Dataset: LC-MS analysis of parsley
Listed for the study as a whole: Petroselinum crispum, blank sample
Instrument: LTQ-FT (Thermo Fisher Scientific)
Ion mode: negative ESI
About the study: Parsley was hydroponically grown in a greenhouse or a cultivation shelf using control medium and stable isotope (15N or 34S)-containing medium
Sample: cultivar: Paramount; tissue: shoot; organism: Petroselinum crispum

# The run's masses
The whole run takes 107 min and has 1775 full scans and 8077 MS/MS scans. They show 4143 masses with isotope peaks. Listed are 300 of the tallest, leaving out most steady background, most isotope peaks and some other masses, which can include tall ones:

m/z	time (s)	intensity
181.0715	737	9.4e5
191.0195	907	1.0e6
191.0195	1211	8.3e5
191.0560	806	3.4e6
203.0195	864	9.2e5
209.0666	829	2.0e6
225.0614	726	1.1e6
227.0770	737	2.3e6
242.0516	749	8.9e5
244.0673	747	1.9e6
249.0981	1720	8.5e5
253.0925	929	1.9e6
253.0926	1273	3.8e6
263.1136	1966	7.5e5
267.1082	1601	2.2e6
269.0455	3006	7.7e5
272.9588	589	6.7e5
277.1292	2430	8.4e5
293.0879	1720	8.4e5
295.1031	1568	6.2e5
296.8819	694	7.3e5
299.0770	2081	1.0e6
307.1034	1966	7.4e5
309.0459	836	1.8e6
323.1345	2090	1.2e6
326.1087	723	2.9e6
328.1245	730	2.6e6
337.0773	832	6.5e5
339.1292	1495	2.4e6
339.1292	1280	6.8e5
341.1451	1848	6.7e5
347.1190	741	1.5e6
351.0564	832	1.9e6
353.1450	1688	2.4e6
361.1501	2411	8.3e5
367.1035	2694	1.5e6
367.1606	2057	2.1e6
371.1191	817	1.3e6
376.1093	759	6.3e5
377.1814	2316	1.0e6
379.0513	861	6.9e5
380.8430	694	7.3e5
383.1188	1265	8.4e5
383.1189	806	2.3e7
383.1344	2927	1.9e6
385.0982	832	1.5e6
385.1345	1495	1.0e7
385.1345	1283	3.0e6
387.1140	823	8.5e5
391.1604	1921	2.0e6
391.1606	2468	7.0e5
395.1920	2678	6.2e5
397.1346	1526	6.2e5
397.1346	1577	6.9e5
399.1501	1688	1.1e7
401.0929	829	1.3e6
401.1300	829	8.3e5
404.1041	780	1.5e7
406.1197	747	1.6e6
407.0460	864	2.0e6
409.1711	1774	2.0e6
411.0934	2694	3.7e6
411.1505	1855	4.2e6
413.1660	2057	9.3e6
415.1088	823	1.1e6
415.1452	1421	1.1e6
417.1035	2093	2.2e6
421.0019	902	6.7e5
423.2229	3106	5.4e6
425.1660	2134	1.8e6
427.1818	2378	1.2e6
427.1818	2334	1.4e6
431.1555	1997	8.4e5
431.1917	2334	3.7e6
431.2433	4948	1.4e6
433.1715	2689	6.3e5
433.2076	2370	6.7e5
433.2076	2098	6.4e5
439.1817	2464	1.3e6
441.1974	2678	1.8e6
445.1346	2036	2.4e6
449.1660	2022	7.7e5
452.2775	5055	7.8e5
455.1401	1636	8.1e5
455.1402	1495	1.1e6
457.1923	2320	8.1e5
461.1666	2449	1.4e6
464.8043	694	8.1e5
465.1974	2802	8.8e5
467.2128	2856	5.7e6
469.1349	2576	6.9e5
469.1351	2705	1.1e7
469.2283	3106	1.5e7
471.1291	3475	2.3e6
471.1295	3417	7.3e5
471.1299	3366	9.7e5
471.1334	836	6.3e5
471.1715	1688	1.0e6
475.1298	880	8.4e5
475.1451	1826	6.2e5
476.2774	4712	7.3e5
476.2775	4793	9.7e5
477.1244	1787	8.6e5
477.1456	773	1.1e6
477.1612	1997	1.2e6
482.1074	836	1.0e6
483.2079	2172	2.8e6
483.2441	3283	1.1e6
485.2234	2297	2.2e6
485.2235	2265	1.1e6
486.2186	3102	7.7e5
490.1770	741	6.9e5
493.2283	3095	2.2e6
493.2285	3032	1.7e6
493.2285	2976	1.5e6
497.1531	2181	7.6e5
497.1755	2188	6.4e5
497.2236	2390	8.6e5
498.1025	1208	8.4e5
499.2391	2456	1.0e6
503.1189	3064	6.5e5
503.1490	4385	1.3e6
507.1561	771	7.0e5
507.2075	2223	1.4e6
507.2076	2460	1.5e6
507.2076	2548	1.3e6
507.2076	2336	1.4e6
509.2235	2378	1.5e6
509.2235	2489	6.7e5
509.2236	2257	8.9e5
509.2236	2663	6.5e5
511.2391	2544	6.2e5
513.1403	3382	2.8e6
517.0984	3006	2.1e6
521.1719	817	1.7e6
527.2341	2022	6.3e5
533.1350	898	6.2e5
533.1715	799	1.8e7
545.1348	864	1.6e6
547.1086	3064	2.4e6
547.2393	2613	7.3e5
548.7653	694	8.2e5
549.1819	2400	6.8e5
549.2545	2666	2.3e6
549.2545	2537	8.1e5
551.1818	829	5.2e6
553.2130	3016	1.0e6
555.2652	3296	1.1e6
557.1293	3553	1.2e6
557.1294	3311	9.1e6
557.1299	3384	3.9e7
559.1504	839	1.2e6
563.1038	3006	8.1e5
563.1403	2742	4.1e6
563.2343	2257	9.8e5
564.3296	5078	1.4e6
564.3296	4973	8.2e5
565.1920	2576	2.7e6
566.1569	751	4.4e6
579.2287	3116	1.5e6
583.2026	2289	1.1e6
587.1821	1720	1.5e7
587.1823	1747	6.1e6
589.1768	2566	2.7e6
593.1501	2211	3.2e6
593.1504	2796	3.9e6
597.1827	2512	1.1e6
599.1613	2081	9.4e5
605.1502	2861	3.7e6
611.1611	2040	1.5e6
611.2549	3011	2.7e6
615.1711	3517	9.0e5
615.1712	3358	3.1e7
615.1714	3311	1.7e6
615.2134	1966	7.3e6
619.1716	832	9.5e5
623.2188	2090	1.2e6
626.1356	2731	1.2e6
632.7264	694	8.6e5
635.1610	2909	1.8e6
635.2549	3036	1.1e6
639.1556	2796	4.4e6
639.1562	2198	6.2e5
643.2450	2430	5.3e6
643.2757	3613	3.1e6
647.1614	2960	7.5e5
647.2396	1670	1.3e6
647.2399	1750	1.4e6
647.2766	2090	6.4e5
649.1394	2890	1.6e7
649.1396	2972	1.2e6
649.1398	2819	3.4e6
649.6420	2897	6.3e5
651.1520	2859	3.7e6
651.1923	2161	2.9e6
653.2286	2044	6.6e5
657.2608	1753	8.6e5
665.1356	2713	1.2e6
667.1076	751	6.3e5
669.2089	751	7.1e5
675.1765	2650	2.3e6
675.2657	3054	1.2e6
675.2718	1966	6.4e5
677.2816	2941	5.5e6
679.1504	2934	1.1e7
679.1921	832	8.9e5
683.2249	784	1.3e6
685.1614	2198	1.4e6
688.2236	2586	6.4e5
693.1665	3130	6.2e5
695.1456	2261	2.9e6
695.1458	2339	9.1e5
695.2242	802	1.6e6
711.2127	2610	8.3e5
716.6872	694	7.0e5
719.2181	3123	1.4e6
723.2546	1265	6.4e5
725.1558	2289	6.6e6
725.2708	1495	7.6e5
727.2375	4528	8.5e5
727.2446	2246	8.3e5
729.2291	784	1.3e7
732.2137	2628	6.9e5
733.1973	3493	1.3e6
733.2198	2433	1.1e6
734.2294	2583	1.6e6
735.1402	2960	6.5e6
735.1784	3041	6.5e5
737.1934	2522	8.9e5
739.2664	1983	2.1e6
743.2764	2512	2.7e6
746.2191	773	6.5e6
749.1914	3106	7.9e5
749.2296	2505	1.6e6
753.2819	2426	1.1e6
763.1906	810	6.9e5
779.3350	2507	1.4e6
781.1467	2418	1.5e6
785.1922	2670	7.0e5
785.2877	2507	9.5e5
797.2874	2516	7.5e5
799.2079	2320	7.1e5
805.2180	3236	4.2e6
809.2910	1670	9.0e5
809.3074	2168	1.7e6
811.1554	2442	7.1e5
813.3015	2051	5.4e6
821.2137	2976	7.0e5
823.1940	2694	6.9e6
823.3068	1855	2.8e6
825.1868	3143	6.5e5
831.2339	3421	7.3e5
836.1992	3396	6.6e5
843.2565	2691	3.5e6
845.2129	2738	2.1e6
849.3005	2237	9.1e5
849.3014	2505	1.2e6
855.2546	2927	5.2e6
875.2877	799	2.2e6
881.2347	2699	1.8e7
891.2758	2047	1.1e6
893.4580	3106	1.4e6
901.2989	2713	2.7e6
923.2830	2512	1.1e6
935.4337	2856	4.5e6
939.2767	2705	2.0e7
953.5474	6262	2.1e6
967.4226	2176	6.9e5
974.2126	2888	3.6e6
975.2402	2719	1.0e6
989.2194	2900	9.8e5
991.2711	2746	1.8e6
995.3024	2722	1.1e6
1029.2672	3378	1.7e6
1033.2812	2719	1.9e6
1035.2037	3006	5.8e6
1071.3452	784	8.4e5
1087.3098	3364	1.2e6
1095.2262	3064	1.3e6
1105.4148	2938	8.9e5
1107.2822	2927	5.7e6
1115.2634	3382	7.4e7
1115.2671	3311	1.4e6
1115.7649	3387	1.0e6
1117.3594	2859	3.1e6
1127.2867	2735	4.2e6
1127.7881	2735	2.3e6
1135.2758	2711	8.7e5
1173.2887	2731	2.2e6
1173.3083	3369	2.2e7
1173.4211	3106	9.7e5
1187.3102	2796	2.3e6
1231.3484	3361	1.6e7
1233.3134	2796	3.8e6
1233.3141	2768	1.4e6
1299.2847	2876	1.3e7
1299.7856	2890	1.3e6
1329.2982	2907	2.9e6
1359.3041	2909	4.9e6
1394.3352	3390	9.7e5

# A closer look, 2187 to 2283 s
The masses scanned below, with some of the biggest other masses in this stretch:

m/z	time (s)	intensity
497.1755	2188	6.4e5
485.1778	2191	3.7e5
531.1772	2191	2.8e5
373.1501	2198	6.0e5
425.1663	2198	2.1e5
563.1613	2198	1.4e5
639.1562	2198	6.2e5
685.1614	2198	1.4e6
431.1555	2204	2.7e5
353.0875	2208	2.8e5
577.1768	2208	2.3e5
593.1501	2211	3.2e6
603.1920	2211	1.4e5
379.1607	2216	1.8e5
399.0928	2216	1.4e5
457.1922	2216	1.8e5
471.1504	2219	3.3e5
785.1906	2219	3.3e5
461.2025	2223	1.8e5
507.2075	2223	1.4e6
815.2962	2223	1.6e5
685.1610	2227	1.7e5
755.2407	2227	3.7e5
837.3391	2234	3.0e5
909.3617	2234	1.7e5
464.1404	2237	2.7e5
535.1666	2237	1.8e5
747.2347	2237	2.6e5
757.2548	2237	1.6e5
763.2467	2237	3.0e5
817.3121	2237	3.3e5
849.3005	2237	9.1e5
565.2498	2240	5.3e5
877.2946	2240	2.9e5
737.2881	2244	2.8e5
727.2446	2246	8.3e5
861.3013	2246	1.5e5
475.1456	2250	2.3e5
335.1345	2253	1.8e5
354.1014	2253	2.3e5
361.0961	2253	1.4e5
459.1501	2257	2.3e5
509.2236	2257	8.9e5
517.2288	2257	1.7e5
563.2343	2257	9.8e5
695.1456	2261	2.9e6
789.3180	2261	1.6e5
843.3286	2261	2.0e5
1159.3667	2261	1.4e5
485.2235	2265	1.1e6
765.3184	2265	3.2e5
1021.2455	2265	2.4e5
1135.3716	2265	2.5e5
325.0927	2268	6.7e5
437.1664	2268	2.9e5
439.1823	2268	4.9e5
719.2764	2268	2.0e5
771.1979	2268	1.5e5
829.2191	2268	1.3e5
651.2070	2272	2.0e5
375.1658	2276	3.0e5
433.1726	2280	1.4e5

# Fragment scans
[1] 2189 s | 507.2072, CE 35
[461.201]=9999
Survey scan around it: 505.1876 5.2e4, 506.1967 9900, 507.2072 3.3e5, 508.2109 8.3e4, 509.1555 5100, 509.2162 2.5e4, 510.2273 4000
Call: Tentative composition C22H35O13-.
Peak formulas, by exact mass: 461.201 = C21H33O11-

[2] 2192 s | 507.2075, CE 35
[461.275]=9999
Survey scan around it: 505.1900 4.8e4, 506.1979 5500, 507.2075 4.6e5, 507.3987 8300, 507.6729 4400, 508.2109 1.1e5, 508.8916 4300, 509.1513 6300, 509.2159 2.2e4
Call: The ion is C22H35O13-. A better scan would help confirm this. Some main peaks are unassigned, so the spectrum may be mixed.

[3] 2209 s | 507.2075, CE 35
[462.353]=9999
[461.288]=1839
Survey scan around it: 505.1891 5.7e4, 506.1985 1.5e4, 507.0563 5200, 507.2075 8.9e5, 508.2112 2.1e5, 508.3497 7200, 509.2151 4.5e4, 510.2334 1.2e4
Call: The ion is C22H35O13-. A better scan would help confirm this. Some main peaks are unassigned, so the spectrum may be mixed.

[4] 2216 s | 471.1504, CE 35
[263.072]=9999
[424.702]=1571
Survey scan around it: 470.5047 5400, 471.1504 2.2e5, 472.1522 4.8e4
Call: Ranked ion formulas (unconfirmed): C25H29O5P2- 0.18. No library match.

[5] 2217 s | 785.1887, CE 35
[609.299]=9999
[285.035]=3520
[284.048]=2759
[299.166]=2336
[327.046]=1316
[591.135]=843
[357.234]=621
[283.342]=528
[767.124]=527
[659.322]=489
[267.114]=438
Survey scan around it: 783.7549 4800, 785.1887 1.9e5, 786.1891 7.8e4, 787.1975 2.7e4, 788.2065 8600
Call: Tentative composition C37H37O19-. A better scan would help confirm this. Some main peaks are unassigned, so the spectrum may be mixed.

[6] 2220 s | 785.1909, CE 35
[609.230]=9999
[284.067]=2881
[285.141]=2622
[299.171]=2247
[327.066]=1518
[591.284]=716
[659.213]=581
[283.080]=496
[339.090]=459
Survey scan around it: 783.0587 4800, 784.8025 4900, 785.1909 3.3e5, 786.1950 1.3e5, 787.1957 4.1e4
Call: Tentative composition C37H37O19-. A better scan would help confirm this.

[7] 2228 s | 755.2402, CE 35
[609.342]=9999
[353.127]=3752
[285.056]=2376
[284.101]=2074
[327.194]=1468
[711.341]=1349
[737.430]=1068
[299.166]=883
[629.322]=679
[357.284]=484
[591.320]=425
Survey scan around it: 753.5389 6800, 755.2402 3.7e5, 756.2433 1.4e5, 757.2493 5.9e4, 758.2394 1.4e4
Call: Tentative composition C34H43O19-. A better scan would help confirm this. Some main peaks are unassigned, so the spectrum may be mixed.

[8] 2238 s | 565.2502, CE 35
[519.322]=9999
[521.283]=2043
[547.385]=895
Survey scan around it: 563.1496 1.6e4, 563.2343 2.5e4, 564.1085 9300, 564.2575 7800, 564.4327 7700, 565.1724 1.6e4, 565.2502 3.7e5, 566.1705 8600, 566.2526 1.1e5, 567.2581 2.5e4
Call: Tentative composition C25H41O14-. A better scan would help confirm this. Some main peaks are unassigned, so the spectrum may be mixed.

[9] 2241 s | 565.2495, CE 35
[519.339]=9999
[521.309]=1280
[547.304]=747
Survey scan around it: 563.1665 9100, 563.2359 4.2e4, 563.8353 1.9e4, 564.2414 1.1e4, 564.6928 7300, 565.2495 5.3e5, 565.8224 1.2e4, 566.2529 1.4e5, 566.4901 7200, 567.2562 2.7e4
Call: Tentative composition C25H41O14-. A better scan would help confirm this. Some main peaks are unassigned, so the spectrum may be mixed.

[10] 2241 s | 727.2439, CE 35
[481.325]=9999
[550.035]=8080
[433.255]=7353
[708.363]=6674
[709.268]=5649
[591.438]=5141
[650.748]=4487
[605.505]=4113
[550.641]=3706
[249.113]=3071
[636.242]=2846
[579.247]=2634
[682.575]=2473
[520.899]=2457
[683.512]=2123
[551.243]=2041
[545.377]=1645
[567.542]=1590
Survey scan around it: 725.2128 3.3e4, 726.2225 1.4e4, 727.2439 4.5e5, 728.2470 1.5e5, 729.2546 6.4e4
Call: Tentative composition C33H43O18-. A better scan would help confirm this. Some main peaks are unassigned, so the spectrum may be mixed.

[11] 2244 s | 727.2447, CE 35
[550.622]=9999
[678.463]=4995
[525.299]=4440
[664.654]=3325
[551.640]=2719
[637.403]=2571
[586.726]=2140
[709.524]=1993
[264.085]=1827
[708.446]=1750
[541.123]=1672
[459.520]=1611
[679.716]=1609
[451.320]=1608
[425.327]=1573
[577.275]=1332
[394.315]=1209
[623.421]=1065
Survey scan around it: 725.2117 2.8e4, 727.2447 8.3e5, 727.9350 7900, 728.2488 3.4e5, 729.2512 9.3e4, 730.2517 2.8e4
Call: Tentative composition C33H43O18-. A better scan would help confirm this. Some main peaks are unassigned, so the spectrum may be mixed.

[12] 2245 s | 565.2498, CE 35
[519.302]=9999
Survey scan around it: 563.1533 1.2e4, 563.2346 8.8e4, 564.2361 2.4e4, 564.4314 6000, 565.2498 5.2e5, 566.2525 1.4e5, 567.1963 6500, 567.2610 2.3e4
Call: Tentative composition C25H41O14-. A better scan would help confirm this. Some main peaks are unassigned, so the spectrum may be mixed.

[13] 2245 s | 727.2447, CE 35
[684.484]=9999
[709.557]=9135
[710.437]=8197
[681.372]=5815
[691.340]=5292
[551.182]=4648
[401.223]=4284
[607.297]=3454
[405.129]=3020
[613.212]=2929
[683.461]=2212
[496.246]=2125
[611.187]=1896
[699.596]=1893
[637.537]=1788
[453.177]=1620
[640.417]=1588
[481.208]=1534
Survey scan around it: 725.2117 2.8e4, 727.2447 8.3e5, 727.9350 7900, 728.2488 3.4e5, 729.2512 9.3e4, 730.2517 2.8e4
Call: Tentative composition C33H43O18-. A better scan would help confirm this. Some main peaks are unassigned, so the spectrum may be mixed.

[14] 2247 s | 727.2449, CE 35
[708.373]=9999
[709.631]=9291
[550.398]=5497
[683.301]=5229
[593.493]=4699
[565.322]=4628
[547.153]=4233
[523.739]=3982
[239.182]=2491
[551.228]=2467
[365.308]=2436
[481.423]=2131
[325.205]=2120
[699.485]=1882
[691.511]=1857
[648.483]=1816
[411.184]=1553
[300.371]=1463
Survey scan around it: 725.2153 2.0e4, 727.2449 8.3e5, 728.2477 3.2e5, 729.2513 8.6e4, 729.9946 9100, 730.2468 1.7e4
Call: Tentative composition C33H43O18-. Some main peaks are unassigned, so the spectrum may be mixed.

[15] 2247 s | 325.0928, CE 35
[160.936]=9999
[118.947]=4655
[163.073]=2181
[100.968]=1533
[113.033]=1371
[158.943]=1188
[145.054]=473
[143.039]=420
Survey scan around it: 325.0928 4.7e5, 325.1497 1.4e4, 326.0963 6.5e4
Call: Tentative composition C15H17O8-. A better scan would help confirm this. Some main peaks are unassigned, so the spectrum may be mixed.

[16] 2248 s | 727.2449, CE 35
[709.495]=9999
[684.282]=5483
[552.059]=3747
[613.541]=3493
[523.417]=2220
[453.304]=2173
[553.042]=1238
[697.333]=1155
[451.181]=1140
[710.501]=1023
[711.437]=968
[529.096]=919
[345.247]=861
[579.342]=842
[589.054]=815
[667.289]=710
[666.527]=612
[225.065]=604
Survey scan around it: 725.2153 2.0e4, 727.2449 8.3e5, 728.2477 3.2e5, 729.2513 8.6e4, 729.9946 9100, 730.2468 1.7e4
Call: Tentative composition C33H43O18-. A better scan would help confirm this. Some main peaks are unassigned, so the spectrum may be mixed.

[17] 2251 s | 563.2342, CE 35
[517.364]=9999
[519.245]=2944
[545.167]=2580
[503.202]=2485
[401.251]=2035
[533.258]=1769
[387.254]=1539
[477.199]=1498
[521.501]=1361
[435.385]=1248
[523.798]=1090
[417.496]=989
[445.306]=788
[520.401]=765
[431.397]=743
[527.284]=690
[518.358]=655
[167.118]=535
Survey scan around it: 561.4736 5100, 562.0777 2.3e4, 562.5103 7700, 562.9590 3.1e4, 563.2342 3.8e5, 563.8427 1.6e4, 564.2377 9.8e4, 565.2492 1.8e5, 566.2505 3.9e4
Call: Tentative composition C25H39O14-. A better scan would help confirm this. Some main peaks are unassigned, so the spectrum may be mixed.

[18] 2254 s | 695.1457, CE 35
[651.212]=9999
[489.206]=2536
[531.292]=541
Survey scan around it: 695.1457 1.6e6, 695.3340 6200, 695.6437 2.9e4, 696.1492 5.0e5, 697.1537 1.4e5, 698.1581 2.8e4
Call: The ion is C30H31O19-. A better scan would help confirm this. Some main peaks are unassigned, so the spectrum may be mixed.

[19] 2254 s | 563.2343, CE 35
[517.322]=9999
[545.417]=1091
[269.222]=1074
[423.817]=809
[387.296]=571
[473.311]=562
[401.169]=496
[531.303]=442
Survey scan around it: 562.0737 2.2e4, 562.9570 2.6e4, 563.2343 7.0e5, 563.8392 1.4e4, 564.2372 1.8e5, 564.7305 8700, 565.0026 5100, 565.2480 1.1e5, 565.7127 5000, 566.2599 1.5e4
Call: Tentative composition C25H39O14-. A better scan would help confirm this. Some main peaks are unassigned, so the spectrum may be mixed.

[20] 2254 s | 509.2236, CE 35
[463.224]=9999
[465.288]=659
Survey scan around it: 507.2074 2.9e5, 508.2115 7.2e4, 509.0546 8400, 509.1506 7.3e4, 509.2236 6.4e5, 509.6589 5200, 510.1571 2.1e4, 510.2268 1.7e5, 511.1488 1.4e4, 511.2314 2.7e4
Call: Tentative composition C22H37O13-.

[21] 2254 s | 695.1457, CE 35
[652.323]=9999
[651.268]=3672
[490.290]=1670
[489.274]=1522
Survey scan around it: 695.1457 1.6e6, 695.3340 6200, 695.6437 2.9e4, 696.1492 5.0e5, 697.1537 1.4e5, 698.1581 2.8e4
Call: The ion is C30H31O19-. A better scan would help confirm this. Some main peaks are unassigned, so the spectrum may be mixed.

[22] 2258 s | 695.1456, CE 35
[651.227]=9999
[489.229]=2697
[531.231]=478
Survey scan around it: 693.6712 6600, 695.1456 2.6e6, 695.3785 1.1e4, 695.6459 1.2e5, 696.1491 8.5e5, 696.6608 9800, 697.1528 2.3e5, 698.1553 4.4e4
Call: The ion is C30H31O19-. A better scan would help confirm this. Some main peaks are unassigned, so the spectrum may be mixed.

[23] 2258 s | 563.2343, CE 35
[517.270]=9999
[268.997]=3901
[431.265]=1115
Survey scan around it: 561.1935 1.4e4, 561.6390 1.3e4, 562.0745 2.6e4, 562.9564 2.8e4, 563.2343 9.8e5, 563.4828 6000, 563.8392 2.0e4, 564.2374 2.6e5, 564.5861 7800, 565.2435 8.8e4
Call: Tentative composition C25H39O14-. A better scan would help confirm this. Some main peaks are unassigned, so the spectrum may be mixed.

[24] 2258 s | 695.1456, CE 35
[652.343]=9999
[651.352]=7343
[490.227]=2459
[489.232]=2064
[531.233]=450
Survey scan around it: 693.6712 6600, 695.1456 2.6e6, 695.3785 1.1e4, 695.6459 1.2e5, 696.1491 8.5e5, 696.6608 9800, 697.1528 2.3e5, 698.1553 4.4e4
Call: The ion is C30H31O19-. A better scan would help confirm this. Some main peaks are unassigned, so the spectrum may be mixed.

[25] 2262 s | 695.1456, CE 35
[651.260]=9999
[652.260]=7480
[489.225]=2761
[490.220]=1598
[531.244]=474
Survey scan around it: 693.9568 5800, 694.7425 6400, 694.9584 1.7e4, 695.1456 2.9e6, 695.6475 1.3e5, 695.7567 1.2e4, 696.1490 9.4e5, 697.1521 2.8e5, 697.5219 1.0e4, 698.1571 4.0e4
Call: The ion is C30H31O19-. A better scan would help confirm this. Some main peaks are unassigned, so the spectrum may be mixed.

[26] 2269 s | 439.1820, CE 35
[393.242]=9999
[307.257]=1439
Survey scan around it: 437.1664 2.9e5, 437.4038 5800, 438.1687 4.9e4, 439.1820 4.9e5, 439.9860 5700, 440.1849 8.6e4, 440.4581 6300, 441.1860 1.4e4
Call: Tentative composition C18H31O12-. Some main peaks are unassigned, so the spectrum may be mixed.

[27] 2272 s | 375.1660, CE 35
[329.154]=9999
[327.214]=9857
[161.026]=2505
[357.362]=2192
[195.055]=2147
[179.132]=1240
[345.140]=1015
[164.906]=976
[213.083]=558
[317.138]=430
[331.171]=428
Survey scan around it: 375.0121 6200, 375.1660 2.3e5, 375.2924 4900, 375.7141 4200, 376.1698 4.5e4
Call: The ion is C17H27O9-. A better scan would help confirm this. Some main peaks are unassigned, so the spectrum may be mixed.

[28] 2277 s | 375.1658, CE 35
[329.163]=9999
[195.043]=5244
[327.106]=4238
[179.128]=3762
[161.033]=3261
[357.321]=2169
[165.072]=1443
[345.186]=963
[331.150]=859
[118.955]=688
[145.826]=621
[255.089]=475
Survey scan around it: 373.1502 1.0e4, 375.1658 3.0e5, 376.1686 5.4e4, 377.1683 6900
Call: The ion is C17H27O9-. A better scan would help confirm this.

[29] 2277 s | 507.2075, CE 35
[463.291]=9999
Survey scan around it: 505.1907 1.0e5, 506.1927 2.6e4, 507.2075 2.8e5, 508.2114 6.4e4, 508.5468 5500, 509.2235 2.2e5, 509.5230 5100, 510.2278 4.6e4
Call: Tentative composition C22H35O13-. A better scan would help confirm this. Some main peaks are unassigned, so the spectrum may be mixed.

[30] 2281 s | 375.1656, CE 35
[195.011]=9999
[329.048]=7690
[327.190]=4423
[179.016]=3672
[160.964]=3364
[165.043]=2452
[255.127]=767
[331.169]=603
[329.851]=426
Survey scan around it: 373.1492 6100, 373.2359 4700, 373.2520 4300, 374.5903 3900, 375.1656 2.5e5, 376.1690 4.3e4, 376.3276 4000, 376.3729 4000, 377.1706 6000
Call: The ion is C17H27O9-. A better scan would help confirm this. Some main peaks are unassigned, so the spectrum may be mixed.

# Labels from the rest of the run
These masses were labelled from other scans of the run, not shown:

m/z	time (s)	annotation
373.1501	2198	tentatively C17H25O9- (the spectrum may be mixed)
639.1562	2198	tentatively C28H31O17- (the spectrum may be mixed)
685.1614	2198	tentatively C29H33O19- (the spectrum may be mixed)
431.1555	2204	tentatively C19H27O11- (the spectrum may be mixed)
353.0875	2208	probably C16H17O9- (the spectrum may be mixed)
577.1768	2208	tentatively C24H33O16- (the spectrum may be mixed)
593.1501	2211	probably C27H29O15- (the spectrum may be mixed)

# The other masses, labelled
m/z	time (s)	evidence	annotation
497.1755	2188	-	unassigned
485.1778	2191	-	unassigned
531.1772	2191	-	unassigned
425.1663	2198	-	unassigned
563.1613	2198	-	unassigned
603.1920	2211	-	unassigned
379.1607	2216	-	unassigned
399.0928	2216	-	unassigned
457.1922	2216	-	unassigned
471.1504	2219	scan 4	unassigned
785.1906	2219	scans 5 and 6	tentatively C37H37O19- (the spectrum may be mixed)
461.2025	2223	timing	probably an in-source fragment of the molecule that gives 507.2075 (tentatively C22H35O13-)
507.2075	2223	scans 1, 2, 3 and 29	tentatively C22H35O13-
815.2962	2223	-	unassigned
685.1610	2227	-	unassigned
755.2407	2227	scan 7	tentatively C34H43O19- (the spectrum may be mixed)
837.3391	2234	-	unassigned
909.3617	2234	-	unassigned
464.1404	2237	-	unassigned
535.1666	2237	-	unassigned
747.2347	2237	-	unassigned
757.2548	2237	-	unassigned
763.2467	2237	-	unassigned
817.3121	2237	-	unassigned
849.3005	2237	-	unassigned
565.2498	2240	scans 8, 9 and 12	tentatively C25H41O14- (the spectrum may be mixed)
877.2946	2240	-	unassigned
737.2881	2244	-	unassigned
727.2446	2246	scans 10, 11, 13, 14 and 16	tentatively C33H43O18- (the spectrum may be mixed)
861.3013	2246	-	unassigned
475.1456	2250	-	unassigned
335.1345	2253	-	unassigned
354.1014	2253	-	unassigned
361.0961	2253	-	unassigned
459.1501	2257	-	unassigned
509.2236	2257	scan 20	tentatively C22H37O13-
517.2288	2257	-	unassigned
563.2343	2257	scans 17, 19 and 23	tentatively C25H39O14- (the spectrum may be mixed)
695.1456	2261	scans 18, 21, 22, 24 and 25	probably C30H31O19- (the spectrum may be mixed)
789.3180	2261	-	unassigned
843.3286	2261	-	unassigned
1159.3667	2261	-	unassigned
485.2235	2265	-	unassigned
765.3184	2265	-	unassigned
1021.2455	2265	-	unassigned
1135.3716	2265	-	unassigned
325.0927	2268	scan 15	tentatively C15H17O8- (the spectrum may be mixed)
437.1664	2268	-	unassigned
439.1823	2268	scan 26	tentatively C18H31O12- (the spectrum may be mixed)
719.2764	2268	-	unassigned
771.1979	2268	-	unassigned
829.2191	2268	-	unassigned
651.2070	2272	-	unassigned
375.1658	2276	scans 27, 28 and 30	probably C17H27O9- (the spectrum may be mixed)
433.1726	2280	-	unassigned